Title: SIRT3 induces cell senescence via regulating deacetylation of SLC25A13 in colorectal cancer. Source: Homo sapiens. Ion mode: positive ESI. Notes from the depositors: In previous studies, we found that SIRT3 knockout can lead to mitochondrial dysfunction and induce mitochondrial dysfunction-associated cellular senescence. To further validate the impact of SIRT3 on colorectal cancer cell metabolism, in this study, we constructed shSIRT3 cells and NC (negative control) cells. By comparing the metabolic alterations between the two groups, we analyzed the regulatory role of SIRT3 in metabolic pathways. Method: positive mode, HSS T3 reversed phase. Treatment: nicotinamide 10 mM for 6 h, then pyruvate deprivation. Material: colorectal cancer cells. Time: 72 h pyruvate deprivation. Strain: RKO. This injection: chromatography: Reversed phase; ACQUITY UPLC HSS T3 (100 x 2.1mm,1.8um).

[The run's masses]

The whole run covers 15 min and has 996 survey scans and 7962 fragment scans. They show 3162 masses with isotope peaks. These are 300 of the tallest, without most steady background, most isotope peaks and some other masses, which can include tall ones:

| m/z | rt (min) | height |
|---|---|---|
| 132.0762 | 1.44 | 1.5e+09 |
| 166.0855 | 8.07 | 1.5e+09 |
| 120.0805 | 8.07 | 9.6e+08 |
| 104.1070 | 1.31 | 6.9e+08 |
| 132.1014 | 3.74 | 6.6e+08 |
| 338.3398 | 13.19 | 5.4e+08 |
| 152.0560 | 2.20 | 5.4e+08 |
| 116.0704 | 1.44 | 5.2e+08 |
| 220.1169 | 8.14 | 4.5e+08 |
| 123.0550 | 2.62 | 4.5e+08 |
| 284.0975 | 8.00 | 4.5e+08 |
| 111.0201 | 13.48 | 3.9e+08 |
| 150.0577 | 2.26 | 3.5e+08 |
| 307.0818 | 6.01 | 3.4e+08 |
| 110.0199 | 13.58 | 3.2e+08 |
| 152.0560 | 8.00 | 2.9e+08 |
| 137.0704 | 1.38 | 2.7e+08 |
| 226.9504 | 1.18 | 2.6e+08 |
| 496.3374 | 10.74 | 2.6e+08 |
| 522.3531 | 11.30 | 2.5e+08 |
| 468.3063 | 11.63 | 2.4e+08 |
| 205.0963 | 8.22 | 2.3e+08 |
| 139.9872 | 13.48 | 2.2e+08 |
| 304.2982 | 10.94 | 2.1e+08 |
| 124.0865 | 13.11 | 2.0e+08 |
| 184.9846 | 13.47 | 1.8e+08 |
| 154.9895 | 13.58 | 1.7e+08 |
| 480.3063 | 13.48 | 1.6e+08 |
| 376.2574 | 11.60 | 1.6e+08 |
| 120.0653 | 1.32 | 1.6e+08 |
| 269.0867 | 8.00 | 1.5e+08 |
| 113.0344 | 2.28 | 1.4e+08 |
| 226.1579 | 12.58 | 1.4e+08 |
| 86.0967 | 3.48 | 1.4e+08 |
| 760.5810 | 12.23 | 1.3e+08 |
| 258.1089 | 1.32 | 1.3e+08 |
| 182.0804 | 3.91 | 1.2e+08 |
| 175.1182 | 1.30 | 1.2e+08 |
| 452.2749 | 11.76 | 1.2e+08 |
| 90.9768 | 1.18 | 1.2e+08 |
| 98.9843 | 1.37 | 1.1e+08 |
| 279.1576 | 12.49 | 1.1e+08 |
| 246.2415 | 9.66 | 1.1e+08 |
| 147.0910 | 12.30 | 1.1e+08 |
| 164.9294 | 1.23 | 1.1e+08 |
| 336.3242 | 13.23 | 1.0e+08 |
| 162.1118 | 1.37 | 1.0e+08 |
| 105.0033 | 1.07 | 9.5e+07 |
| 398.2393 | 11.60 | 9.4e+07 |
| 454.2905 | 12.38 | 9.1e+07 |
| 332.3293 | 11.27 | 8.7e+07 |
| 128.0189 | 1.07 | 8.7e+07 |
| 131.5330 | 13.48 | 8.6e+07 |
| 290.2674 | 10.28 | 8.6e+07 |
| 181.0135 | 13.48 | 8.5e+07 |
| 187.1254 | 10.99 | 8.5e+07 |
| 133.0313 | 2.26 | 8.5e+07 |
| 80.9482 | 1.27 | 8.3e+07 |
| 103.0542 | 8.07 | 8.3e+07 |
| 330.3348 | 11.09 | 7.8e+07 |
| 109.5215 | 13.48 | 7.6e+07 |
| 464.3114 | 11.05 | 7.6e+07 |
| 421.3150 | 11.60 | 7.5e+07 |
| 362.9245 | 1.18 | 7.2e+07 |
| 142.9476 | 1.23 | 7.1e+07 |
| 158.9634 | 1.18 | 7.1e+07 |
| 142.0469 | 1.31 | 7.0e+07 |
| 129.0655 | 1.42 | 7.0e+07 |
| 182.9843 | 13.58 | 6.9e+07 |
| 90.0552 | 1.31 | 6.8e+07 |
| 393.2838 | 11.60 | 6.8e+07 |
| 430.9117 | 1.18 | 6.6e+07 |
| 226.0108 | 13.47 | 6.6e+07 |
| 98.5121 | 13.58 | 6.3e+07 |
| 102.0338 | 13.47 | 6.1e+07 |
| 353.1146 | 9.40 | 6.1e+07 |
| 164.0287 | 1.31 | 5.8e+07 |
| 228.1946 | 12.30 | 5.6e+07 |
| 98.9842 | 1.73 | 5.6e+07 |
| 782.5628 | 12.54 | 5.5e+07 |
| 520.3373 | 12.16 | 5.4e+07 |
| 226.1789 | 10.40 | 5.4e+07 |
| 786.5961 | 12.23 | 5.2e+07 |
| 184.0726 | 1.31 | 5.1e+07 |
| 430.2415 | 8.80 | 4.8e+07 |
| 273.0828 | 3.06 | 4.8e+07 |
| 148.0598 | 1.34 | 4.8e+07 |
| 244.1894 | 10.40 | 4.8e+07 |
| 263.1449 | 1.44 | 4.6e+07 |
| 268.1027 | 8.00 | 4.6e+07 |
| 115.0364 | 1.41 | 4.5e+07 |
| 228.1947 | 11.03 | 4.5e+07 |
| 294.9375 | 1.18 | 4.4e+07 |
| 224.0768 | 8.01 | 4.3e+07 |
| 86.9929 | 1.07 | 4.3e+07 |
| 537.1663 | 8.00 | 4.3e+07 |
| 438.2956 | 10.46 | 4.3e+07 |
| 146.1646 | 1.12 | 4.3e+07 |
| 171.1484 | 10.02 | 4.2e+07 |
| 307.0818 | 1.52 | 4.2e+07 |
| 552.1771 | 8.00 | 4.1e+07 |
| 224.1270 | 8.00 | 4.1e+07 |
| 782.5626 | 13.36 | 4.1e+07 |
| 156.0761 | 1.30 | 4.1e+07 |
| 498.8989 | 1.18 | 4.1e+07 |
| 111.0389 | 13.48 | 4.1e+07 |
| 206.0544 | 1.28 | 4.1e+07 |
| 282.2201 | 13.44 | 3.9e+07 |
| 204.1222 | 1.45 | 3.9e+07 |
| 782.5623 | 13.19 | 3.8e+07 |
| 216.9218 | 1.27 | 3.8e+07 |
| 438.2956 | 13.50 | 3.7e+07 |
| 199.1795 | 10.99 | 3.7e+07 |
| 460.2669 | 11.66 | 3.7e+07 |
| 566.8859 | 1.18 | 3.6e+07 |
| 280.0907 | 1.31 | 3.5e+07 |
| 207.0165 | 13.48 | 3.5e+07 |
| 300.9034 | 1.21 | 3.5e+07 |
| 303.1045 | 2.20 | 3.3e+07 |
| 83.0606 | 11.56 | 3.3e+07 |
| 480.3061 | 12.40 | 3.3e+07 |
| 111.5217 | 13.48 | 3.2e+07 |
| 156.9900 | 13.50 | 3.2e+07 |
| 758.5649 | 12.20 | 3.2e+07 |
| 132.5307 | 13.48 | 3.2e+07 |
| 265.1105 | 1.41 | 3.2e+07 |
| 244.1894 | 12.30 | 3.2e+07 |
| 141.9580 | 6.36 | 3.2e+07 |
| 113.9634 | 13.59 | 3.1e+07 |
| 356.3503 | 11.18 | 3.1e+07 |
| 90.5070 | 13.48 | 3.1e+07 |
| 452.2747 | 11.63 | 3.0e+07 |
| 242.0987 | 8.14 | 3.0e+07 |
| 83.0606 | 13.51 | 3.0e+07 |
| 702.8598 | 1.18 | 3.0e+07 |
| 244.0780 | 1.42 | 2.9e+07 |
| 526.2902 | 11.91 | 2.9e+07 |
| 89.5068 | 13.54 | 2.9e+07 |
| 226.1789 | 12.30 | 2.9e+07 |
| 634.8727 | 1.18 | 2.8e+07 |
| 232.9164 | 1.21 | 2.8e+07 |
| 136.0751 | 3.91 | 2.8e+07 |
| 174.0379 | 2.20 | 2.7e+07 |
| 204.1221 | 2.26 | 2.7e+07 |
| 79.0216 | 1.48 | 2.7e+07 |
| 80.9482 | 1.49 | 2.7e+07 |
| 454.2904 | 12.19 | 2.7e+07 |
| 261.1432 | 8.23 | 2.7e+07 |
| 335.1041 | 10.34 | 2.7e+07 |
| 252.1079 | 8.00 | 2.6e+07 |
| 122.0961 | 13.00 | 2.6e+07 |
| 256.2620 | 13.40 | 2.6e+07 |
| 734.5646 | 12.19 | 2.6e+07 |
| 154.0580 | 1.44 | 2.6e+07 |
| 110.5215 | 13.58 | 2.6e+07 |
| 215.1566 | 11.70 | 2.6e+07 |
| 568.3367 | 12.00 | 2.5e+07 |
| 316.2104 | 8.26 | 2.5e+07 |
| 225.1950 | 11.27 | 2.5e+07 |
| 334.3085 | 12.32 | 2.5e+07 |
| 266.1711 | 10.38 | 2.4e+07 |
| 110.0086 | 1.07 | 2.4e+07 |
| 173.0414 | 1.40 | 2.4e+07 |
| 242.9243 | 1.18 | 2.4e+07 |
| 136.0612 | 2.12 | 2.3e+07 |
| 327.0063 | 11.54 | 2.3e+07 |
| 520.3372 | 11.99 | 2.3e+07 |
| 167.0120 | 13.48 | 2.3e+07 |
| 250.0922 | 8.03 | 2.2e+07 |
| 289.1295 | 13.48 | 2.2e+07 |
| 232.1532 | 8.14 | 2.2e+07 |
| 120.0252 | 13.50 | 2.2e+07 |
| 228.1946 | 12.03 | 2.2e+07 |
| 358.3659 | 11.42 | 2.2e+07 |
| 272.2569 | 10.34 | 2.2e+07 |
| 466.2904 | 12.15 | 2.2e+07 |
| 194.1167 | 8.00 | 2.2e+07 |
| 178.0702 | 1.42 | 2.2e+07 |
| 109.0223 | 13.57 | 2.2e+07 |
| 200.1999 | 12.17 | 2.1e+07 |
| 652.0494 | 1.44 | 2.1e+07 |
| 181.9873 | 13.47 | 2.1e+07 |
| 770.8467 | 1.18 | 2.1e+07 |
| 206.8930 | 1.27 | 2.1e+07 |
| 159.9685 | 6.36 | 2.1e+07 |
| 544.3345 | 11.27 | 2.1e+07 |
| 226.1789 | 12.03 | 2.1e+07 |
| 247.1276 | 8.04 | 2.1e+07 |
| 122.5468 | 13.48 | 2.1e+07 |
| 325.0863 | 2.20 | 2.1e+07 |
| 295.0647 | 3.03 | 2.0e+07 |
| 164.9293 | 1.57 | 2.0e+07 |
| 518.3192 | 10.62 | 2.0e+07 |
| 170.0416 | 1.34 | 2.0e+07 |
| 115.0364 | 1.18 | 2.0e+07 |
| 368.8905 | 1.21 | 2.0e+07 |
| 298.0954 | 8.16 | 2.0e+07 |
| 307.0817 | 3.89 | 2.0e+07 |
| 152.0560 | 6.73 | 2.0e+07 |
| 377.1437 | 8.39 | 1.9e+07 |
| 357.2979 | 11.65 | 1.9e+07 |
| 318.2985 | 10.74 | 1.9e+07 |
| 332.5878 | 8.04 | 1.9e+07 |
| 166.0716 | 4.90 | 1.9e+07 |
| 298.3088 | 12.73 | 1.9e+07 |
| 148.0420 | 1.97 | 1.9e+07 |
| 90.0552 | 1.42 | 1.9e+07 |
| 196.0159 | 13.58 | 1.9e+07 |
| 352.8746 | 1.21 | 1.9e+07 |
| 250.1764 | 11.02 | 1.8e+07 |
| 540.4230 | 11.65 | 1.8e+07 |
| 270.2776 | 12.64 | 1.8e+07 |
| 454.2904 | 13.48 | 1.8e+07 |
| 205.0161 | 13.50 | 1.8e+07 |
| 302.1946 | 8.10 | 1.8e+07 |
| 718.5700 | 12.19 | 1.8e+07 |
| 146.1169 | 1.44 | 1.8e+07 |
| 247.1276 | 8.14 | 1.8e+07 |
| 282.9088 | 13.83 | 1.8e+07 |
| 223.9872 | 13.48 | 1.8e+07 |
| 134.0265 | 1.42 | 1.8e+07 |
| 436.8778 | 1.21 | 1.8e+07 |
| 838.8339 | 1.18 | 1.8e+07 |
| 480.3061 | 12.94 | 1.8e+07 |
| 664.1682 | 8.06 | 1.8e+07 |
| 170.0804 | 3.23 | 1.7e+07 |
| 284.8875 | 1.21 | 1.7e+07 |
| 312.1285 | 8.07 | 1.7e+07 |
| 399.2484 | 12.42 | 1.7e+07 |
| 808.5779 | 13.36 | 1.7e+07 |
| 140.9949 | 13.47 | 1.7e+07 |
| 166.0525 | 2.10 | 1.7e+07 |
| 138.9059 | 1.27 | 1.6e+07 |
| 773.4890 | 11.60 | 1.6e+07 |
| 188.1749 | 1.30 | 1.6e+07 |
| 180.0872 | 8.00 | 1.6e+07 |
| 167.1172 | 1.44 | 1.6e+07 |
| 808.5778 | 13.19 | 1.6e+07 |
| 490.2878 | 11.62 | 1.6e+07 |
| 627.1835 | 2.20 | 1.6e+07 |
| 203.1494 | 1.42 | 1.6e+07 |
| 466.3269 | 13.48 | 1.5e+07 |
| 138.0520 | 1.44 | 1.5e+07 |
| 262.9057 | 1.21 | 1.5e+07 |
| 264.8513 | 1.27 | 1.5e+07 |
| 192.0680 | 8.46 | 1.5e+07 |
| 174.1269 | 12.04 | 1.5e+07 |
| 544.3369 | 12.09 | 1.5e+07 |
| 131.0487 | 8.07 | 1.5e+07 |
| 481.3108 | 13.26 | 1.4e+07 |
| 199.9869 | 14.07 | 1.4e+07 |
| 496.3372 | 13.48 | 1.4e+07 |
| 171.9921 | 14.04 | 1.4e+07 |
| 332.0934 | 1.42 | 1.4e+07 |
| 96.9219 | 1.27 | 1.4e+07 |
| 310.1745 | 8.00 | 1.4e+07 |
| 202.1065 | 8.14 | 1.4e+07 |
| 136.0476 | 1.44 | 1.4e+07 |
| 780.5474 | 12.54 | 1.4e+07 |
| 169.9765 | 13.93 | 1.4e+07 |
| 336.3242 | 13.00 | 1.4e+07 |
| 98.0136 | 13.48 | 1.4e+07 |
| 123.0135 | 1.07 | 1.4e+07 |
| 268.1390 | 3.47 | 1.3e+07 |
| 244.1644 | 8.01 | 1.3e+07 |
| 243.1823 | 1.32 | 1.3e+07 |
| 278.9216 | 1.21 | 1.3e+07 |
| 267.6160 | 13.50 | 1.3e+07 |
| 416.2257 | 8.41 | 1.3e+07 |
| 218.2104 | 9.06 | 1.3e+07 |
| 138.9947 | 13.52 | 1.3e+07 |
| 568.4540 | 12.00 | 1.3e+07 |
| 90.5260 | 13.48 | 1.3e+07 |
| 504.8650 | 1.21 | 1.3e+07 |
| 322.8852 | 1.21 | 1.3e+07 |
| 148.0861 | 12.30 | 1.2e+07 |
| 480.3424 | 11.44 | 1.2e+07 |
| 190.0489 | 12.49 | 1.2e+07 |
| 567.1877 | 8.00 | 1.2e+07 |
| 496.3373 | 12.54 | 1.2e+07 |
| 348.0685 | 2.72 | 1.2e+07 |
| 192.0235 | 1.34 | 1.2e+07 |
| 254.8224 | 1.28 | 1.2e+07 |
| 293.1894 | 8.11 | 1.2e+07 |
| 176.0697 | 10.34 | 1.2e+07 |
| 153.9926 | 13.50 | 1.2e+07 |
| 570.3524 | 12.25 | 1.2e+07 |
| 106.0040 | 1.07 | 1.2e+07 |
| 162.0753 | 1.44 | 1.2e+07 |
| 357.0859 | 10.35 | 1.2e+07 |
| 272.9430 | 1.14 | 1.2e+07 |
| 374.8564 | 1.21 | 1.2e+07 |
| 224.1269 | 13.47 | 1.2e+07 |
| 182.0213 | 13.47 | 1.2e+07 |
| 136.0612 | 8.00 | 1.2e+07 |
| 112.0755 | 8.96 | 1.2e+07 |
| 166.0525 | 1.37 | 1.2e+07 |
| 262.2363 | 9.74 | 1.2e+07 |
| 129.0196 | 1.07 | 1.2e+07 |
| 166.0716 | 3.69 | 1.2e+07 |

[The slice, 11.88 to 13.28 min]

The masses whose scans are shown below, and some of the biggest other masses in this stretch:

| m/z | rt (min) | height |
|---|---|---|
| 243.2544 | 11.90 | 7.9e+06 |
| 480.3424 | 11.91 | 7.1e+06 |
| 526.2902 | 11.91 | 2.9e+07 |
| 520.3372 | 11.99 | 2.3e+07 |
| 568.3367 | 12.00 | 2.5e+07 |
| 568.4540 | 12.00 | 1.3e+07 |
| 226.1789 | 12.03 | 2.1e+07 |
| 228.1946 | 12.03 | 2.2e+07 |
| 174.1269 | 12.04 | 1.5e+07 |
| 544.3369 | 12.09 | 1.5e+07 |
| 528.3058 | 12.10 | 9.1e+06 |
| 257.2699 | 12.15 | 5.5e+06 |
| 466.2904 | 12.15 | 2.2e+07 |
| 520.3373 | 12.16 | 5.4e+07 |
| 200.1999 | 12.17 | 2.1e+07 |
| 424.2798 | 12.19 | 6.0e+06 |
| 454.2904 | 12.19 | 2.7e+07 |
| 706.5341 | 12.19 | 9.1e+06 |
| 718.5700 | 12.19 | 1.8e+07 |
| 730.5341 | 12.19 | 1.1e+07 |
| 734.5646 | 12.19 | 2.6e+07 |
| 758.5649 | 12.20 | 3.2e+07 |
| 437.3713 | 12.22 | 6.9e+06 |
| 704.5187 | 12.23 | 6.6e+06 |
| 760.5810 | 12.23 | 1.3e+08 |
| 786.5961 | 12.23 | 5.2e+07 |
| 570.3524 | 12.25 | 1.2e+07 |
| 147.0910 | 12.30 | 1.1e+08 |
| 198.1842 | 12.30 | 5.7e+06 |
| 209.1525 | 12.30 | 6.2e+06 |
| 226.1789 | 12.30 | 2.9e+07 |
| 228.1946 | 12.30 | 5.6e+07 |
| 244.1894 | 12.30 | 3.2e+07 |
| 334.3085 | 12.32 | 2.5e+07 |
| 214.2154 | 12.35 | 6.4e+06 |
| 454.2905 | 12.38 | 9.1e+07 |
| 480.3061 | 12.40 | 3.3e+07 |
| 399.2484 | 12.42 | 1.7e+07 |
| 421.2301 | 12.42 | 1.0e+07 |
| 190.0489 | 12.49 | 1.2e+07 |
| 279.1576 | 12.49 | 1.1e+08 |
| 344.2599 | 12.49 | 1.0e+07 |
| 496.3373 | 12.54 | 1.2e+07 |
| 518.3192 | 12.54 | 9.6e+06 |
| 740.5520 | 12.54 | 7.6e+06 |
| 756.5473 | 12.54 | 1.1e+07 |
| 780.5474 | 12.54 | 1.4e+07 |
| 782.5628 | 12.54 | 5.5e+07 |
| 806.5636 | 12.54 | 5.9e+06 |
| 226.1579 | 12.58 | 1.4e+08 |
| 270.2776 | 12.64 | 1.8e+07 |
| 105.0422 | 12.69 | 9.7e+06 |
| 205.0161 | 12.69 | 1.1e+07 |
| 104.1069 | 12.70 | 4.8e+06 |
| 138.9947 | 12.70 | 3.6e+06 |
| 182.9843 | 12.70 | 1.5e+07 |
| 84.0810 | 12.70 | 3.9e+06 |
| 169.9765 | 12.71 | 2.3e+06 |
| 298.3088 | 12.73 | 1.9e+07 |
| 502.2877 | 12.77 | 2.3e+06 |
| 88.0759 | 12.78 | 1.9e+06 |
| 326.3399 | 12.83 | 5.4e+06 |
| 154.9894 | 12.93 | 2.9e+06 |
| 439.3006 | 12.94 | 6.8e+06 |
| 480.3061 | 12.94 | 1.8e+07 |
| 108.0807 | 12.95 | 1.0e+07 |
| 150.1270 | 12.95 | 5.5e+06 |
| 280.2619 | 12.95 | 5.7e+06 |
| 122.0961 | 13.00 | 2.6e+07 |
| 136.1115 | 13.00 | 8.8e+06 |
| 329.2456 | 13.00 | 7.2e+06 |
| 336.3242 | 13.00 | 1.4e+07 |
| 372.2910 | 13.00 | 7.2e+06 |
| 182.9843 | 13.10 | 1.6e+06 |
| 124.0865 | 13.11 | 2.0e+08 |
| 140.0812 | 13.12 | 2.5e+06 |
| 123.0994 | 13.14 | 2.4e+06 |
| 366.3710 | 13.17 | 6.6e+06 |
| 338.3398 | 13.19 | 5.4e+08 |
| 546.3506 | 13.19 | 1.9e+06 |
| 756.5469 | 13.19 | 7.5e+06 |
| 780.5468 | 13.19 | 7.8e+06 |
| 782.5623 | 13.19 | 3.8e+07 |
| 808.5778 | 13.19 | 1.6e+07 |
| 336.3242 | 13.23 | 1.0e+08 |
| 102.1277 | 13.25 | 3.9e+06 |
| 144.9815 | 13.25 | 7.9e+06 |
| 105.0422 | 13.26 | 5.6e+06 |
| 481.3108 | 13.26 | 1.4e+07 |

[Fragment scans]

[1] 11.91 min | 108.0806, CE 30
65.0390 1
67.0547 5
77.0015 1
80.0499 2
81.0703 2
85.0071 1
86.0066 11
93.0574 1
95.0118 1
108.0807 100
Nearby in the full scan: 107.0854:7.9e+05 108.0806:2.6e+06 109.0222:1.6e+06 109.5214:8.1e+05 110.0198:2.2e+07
Tentative composition C7H10N+. The call may need more than this one scan.

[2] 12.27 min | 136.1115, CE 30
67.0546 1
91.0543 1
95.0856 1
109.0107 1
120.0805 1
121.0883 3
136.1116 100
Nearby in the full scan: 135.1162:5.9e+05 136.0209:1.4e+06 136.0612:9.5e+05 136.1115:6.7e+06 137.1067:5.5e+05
The ion is C9H14N+.
Peak assignments:
67.0546: C5H7+ (C4H7N lost)
91.0543: C7H7+ (C2H7N lost)
95.0856: C7H11+ (C2H3N lost)
120.0805: C8H10N+ (CH4 lost)
121.0883: C8H11N+•
136.1116: precursor

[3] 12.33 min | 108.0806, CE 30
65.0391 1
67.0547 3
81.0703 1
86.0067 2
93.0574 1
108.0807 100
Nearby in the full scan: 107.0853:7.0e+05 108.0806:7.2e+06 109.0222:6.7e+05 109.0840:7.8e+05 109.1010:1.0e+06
The ion is C7H10N+.
Peak assignments:
65.0391: C5H5+ (C2H5N lost)
67.0547: C5H7+ (C2H3N lost)
81.0703: C6H9+ (HCN lost)
93.0574: C6H7N+•
108.0807: precursor

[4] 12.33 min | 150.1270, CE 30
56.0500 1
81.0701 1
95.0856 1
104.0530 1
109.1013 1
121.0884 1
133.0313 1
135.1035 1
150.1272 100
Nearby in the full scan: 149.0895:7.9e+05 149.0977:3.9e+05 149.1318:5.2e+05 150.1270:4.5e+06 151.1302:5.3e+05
The ion is C10H16N+.
Peak assignments:
56.0500: C3H6N+ (C7H10 lost)
81.0701: C6H9+ (C4H7N lost)
95.0856: C7H11+ (C3H5N lost)
109.1013: C8H13+ (C2H3N lost)
121.0884: C8H11N+•
135.1035: C9H13N+•
150.1272: precursor

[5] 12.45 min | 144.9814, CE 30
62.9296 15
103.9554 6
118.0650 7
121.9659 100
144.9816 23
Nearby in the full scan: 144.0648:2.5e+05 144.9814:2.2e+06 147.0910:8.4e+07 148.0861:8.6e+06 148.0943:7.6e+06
Reads as inorganic or metal-containing ion.

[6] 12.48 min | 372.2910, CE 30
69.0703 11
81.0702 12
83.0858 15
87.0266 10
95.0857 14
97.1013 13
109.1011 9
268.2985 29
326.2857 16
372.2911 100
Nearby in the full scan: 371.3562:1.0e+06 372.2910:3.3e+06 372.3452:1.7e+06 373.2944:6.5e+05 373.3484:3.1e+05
C21H42NO2S+; most likely C21H41NO2S as [M+H]+. No structure assigned. Likely class: Carboxylic acids and derivatives.
Chance of each structure for C21H41NO2S [M+H]+:
CCCCCCCCCCCCCCCCCC1NC(C(=O)O)CS1 (in silico): 0.20
not listed: 0.80
Peak assignments:
69.0703: C5H9+
81.0702: C6H9+
83.0858: C6H11+
87.0266: C4H7S+
95.0857: C7H11+
97.1013: C7H13+
109.1011: C8H13+
372.2911: precursor

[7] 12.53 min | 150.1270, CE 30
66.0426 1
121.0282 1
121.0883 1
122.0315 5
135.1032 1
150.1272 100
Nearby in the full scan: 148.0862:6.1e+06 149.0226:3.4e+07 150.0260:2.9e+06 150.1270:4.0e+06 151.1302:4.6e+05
The ion is C10H16N+. A better scan would help confirm this.

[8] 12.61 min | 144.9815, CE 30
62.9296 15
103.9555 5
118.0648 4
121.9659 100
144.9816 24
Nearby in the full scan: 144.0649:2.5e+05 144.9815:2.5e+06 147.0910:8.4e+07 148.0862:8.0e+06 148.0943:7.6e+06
Reads as inorganic or metal-containing ion.

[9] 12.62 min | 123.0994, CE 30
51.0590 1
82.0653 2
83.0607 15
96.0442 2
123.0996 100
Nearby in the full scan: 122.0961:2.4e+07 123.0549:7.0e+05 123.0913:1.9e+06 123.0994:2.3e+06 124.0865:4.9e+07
Tentative composition C8H12N+. The selected precursor is its M+1 isotope peak. The spectrum may be mixed.

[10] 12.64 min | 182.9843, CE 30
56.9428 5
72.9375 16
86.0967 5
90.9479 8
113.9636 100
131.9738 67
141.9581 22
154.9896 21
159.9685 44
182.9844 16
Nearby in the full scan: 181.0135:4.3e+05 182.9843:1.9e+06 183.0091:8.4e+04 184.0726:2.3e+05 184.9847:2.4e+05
Reads as inorganic or metal-containing ion.

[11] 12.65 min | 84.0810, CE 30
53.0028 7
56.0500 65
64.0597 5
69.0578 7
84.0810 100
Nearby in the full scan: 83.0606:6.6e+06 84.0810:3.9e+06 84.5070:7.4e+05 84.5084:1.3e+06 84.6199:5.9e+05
Tentative composition C5H10N+. The spectrum may be mixed.
Peak assignments:
56.0500: C3H6N+ (C2H4 lost)
84.0810: precursor

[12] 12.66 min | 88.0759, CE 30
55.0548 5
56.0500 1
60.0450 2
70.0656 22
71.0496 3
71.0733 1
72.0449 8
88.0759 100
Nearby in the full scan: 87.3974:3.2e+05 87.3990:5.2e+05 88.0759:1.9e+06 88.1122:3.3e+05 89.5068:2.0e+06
C4H10NO+; most likely C4H9NO as [M+H]+. No structure assigned.
Peak assignments:
56.0500: C3H6N+ (CH4O lost)
60.0450: C2H6NO+ (C2H4 lost)
70.0656: C4H8N+ (H2O lost)
71.0496: C4H7O+ (NH3 lost)
72.0449: C3H6NO+ (CH4 lost)
88.0759: precursor

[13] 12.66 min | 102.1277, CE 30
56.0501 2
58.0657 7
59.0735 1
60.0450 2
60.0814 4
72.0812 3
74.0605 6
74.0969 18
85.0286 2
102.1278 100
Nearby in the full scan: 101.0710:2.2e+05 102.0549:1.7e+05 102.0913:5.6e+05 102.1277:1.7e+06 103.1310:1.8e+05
Likely Triethylamine, CCN(CC)CC (C6H15N, [M+H]+). Likely class: Organonitrogen compounds.
Chance of each structure for C6H15N [M+H]+:
Triethylamine, CCN(CC)CC: 0.73
not listed: 0.27
Peak assignments:
58.0657: C3H8N+ (C3H8 lost)
60.0814: C3H10N+ (C3H6 lost)
72.0812: C4H10N+ (C2H6 lost)
74.0969: C4H12N+ (C2H4 lost)
102.1278: precursor

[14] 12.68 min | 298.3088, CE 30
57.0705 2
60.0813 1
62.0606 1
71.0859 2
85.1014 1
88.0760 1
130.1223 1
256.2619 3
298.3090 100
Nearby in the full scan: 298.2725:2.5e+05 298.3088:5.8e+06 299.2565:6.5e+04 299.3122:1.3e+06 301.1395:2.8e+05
The ion is C19H40NO+.
Peak assignments:
57.0705: C4H9+
60.0813: C3H10N+
62.0606: C2H8NO+
71.0859: C5H11+
85.1014: C6H13+
88.0760: C4H10NO+
130.1223: C7H16NO+
298.3090: precursor

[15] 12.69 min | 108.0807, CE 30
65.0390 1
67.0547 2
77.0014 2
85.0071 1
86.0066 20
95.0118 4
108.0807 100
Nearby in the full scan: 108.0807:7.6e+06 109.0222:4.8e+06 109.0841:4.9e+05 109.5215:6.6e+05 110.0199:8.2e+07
The ion is C7H10N+.

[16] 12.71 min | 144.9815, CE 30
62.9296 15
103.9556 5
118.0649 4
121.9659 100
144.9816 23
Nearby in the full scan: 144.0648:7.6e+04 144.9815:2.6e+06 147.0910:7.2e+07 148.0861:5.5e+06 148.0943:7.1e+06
Reads as inorganic or metal-containing ion.

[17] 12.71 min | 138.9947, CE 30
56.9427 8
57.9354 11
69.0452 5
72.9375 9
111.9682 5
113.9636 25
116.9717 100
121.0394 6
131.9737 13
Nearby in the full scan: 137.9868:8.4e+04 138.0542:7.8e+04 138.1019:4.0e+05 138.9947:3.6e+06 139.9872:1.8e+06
Reads as inorganic or metal-containing ion.

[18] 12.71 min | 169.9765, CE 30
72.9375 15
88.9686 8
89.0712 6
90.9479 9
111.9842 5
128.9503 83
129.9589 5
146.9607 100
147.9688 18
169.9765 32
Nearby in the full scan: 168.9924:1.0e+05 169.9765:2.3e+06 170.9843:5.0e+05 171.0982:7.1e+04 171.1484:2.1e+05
Reads as inorganic or metal-containing ion.

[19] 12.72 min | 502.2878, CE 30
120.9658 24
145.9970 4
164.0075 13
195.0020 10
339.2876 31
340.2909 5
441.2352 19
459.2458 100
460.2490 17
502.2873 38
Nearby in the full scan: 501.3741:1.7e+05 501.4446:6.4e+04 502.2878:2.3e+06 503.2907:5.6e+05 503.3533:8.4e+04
The ion is C23H46NNaO7P+.

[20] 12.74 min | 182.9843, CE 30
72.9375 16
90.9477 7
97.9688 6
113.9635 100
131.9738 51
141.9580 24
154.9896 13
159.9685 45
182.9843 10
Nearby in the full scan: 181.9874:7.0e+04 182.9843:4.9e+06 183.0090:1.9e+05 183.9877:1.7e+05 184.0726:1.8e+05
Reads as inorganic or metal-containing ion.

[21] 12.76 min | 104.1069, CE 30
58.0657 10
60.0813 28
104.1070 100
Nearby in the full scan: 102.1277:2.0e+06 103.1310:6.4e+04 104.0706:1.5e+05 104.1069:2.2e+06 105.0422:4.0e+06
Likely Choline, C[N+](C)(C)CCO (C5H14NO, [M]+). Likely class: Organonitrogen compounds. A better scan would help confirm this.
Chance of each structure for C5H14NO [M]+:
Choline, C[N+](C)(C)CCO: 0.87
not listed: 0.13
Peak assignments:
58.0657: C3H8N+ dimethyliminium
60.0813: C3H10N+ protonated trimethylamine
104.1070: precursor

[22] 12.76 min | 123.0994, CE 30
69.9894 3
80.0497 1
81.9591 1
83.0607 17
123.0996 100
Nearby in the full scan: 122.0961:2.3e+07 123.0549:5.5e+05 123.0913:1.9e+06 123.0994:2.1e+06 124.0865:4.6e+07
Tentative composition C8H12N+. The selected precursor is its M+1 isotope peak. The spectrum may be mixed.

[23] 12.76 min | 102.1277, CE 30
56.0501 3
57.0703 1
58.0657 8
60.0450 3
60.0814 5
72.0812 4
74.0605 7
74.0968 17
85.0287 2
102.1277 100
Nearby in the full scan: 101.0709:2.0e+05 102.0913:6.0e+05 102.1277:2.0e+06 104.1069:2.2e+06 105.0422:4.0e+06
Likely Triethylamine, CCN(CC)CC (C6H15N, [M+H]+).
Chance of each structure for C6H15N [M+H]+:
Triethylamine, CCN(CC)CC: 0.73
not listed: 0.27
Peak assignments:
57.0703: C4H9+ (C2H7N lost)
58.0657: C3H8N+ (C3H8 lost)
60.0814: C3H10N+ (C3H6 lost)
72.0812: C4H10N+ (C2H6 lost)
74.0968: C4H12N+ (C2H4 lost)
102.1277: precursor

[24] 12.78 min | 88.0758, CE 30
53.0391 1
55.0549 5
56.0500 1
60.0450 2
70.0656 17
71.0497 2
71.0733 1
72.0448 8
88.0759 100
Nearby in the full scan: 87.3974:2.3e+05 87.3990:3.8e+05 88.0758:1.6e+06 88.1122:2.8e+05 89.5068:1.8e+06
C4H10NO+; most likely C4H9NO as [M+H]+. No structure assigned.
Chance of each structure for C4H9NO [M+H]+:
Dimethylacetamide, CC(=O)N(C)C: 0.32
Isobutyramide, CC(C)C(N)=O: 0.13
Butyramide, CCCC(N)=O: 0.07
2-methylazetidin-2-ol, CC1(O)CCN1: 0.06
2-amino-2-methylcyclopropan-1-ol, CC1(N)CC1O: 0.04
not listed: 0.38
Peak assignments:
53.0391: C4H5+ (H2O + NH3 lost)
56.0500: C3H6N+ (CH4O lost)
60.0450: C2H6NO+ (C2H4 lost)
70.0656: C4H8N+ (H2O lost)
71.0497: C4H7O+ (NH3 lost)
72.0448: C3H6NO+ (CH4 lost)
88.0759: precursor

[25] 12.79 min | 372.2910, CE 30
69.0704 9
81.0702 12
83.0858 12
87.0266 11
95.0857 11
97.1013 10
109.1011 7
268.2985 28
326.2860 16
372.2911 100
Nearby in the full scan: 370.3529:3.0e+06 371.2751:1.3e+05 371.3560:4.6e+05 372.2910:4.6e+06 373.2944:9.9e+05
C21H42NO2S+; most likely C21H41NO2S as [M+H]+. No structure assigned. Likely class: Carboxylic acids and derivatives.
Chance of each structure for C21H41NO2S [M+H]+:
CCCCCCCCCCCCCCCCCC1NC(C(=O)O)CS1 (in silico): 0.20
not listed: 0.80
Peak assignments:
69.0704: C5H9+
81.0702: C6H9+
83.0858: C6H11+
87.0266: C4H7S+
95.0857: C7H11+
97.1013: C7H13+
109.1011: C8H13+
326.2860: C20H40NS+ (CH2O2 lost)
372.2911: precursor

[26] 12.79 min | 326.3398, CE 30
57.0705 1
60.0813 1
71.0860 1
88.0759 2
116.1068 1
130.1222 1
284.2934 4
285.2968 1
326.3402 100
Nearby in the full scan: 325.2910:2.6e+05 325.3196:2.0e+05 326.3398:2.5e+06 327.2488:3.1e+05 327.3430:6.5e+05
[M+H]+ of C21H43NO; a weak lead is N-propyloctadecanamide, CCCCCCCCCCCCCCCCCC(=O)NCCC or something close to it. Likely class: Fatty Acyls.
Peak assignments:
57.0705: C4H9+
60.0813: C3H10N+
71.0860: C5H11+
88.0759: C4H10NO+
116.1068: C6H14NO+
130.1222: C7H16NO+
284.2934: C18H38NO+ (C3H6 lost)
326.3402: precursor

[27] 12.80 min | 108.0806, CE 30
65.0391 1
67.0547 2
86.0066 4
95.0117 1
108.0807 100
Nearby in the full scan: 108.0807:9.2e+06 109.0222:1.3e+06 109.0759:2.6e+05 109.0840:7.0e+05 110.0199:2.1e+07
The ion is C7H10N+.

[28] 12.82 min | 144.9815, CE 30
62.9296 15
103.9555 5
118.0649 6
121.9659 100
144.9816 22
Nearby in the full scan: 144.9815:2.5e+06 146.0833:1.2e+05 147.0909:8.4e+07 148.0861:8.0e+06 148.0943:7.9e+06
Reads as inorganic or metal-containing ion.

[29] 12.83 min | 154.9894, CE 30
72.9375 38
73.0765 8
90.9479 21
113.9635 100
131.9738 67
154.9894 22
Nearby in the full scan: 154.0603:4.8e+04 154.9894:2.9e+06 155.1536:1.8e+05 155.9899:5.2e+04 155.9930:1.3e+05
Reads as inorganic or metal-containing ion.

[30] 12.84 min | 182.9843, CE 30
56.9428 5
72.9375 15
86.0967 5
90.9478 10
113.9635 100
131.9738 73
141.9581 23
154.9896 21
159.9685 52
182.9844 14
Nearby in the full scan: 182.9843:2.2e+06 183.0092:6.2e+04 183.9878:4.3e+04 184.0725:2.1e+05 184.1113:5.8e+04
Reads as inorganic or metal-containing ion.

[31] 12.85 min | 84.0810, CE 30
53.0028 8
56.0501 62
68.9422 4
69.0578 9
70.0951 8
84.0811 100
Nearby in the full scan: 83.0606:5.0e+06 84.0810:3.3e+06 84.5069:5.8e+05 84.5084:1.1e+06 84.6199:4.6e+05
Tentative composition C5H10N+. The spectrum may be mixed.
Peak assignments:
56.0501: C3H6N+ (C2H4 lost)
84.0811: precursor

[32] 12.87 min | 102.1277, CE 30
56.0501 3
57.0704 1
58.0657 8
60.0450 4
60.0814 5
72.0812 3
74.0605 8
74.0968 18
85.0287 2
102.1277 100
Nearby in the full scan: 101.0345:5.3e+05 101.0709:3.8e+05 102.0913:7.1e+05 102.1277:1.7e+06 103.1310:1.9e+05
Likely Triethylamine, CCN(CC)CC (C6H15N, [M+H]+). Likely class: Organonitrogen compounds.
Chance of each structure for C6H15N [M+H]+:
Triethylamine, CCN(CC)CC: 0.74
not listed: 0.26
Peak assignments:
57.0704: C4H9+ (C2H7N lost)
58.0657: C3H8N+ (C3H8 lost)
60.0814: C3H10N+ (C3H6 lost)
72.0812: C4H10N+ (C2H6 lost)
74.0968: C4H12N+ (C2H4 lost)
102.1277: precursor

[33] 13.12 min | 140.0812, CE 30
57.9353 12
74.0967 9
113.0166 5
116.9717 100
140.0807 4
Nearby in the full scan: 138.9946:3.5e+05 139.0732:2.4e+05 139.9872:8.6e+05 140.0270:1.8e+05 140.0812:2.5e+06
Tentative composition C6H10N3O+. The call may need more than this one scan.

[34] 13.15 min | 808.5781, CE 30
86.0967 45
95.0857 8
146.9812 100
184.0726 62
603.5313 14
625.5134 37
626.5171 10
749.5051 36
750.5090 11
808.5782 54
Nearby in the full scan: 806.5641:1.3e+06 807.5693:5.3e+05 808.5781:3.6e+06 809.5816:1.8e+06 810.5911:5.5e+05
C44H84NNaO8P+; most likely C44H84NO8P as [M+Na]+. No structure assigned. Likely class: Glycerophospholipids.
Peak assignments:
86.0967: C5H12N+
95.0857: C7H11+
146.9812: C2H5NaO4P+
603.5313: C37H72NaO4+
808.5782: precursor

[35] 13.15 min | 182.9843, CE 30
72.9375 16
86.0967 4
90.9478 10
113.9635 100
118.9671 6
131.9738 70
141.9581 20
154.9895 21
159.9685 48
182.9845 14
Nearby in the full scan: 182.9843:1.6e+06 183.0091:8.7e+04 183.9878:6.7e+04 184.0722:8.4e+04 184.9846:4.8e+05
Reads as inorganic or metal-containing ion.

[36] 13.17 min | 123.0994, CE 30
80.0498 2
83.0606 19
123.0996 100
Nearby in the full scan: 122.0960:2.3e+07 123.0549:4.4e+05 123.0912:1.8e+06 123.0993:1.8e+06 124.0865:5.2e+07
Tentative composition C8H12N+. The selected precursor is its M+1 isotope peak. The spectrum may be mixed.

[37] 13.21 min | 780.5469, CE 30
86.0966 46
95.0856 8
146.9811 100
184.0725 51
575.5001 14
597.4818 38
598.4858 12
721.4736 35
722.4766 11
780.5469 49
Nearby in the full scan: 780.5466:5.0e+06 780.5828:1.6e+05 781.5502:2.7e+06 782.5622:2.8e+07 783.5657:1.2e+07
C42H80NNaO8P+; most likely C42H80NO8P as [M+Na]+. No structure assigned. Likely class: Glycerophospholipids.
Peak assignments:
86.0966: C5H12N+
95.0856: C7H11+
146.9811: C2H5NaO4P+
575.5001: C35H68NaO4+
780.5469: precursor

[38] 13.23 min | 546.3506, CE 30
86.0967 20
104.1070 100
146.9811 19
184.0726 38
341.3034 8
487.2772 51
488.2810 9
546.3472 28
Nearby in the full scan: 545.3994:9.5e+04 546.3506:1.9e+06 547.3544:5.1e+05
C26H54NNaO7P+; most likely C26H54NO7P as [M+Na]+. No structure assigned. Likely class: Glycerophospholipids.
Peak assignments:
86.0967: C5H12N+
104.1070: C5H14NO+
146.9811: C2H5NaO4P+
341.3034: C21H41O3+
487.2772: C23H45NaO7P+ (C3H9N lost)
546.3472: precursor

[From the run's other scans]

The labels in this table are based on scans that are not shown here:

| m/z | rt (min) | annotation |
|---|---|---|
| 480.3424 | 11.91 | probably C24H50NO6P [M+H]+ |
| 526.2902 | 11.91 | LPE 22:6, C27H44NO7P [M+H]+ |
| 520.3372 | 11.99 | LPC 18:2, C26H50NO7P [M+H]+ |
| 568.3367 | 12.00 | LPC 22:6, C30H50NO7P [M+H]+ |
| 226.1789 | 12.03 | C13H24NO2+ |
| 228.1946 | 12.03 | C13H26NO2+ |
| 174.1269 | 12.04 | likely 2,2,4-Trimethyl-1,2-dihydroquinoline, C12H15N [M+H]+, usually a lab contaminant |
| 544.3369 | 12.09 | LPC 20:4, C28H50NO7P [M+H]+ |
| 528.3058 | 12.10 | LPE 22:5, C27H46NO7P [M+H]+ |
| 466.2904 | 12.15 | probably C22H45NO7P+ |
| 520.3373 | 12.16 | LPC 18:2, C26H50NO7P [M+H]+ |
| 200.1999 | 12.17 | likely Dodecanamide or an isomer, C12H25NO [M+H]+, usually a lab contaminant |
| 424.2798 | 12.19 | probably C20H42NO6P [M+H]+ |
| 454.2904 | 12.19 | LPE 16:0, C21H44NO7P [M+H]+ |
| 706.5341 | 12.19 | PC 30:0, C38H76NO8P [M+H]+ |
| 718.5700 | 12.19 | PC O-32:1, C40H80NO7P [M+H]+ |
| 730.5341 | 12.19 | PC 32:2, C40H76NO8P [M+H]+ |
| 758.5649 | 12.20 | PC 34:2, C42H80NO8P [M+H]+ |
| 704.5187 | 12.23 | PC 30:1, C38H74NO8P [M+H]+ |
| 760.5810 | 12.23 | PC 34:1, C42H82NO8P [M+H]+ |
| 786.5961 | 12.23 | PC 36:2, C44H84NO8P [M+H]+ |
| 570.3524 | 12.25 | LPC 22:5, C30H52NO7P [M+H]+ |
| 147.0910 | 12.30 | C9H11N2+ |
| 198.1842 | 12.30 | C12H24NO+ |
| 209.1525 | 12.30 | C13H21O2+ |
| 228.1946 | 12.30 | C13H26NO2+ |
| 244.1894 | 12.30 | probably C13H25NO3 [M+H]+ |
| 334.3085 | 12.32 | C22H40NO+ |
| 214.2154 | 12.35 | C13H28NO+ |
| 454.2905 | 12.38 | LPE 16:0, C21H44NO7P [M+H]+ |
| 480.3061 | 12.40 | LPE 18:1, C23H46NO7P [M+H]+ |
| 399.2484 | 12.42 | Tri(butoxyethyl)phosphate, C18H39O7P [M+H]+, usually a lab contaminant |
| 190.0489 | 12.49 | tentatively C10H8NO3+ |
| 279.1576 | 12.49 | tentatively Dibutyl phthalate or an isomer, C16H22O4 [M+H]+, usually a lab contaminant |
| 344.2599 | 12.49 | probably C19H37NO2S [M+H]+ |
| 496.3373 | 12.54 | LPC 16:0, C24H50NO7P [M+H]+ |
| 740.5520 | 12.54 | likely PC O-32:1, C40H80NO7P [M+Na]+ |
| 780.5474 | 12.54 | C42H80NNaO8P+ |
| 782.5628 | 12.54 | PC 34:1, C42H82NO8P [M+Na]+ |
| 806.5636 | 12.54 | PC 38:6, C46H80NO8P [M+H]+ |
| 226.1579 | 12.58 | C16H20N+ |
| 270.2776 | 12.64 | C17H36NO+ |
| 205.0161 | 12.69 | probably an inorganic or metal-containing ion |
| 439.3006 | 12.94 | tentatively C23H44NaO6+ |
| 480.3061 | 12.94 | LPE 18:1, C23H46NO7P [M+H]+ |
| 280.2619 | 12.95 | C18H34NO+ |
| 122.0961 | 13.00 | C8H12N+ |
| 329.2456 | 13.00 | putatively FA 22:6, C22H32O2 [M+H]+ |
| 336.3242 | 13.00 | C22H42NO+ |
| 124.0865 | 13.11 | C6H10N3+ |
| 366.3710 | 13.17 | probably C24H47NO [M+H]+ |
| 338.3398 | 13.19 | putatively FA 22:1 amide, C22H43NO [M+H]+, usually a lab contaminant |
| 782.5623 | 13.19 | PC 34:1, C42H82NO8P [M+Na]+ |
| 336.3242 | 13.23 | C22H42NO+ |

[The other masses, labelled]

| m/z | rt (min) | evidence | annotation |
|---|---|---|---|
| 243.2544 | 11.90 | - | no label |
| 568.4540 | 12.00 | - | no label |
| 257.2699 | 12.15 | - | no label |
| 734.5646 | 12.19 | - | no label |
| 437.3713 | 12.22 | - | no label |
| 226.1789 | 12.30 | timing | probably [M+H-H2O]+ of the molecule that gives 244.1894 (C13H25NO3) |
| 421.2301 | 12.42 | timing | probably [M+Na]+ of the molecule that gives 399.2484 (Tri(butoxyethyl)phosphate), usually a lab contaminant |
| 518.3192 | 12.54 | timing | probably [M+Na]+ of the molecule that gives 496.3373 (LPC 16:0) |
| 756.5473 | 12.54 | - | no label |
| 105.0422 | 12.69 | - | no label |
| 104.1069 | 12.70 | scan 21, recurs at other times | likely Choline, C5H14NO [M]+ (perhaps background, or a peak's tail) |
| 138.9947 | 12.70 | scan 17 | probably an inorganic or metal-containing ion |
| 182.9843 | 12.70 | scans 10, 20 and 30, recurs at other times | probably an inorganic or metal-containing ion (perhaps background, or a peak's tail) |
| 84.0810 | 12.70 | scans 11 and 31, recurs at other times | tentatively C5H10N+ (the spectrum may be mixed) (perhaps background, or a peak's tail) |
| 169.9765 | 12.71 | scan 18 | probably an inorganic or metal-containing ion |
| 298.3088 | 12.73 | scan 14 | C19H40NO+ |
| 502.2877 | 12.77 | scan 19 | probably C23H46NNaO7P+ |
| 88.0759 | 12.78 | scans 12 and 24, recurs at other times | probably C4H9NO [M+H]+ (perhaps background, or a peak's tail) |
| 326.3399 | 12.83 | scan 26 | tentatively N-propyloctadecanamide or an isomer, C21H43NO [M+H]+ |
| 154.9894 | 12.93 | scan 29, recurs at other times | probably an inorganic or metal-containing ion (perhaps background, or a peak's tail) |
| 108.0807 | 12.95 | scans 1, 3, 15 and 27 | tentatively C7H10N+ |
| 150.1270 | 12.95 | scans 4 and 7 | C10H16N+ |
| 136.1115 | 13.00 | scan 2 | C9H14N+ |
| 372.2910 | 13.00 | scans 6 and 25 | probably C21H41NO2S [M+H]+ |
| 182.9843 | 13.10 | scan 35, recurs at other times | probably an inorganic or metal-containing ion (perhaps background, or a peak's tail) |
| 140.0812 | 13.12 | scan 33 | tentatively C6H10N3O+ |
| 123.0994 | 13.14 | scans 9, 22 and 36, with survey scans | probably an isotope peak of 122.0961 |
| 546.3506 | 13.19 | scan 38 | probably C26H54NO7P [M+Na]+ |
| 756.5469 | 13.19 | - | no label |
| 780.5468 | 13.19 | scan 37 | probably C42H80NO8P [M+Na]+ |
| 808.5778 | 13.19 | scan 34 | probably C44H84NO8P [M+Na]+ |
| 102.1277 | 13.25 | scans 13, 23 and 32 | likely Triethylamine, C6H15N [M+H]+, usually a lab contaminant |
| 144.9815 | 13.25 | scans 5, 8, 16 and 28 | probably an inorganic or metal-containing ion |
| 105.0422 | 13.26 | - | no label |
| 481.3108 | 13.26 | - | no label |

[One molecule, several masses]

- At 12.30 min, 2 masses probably come from one molecule, C13H25NO3: 244.1894 [M+H]+ and 226.1789 [M+H-H2O]+.
- At 12.42 min, 2 masses probably come from one molecule, Tri(butoxyethyl)phosphate (C18H39O7P), usually a lab contaminant: 399.2484 [M+H]+ and 421.2301 [M+Na]+.
- At 12.54 min, 2 masses probably come from one molecule, LPC 16:0 (C24H50NO7P): 496.3373 [M+H]+ and 518.3192 [M+Na]+.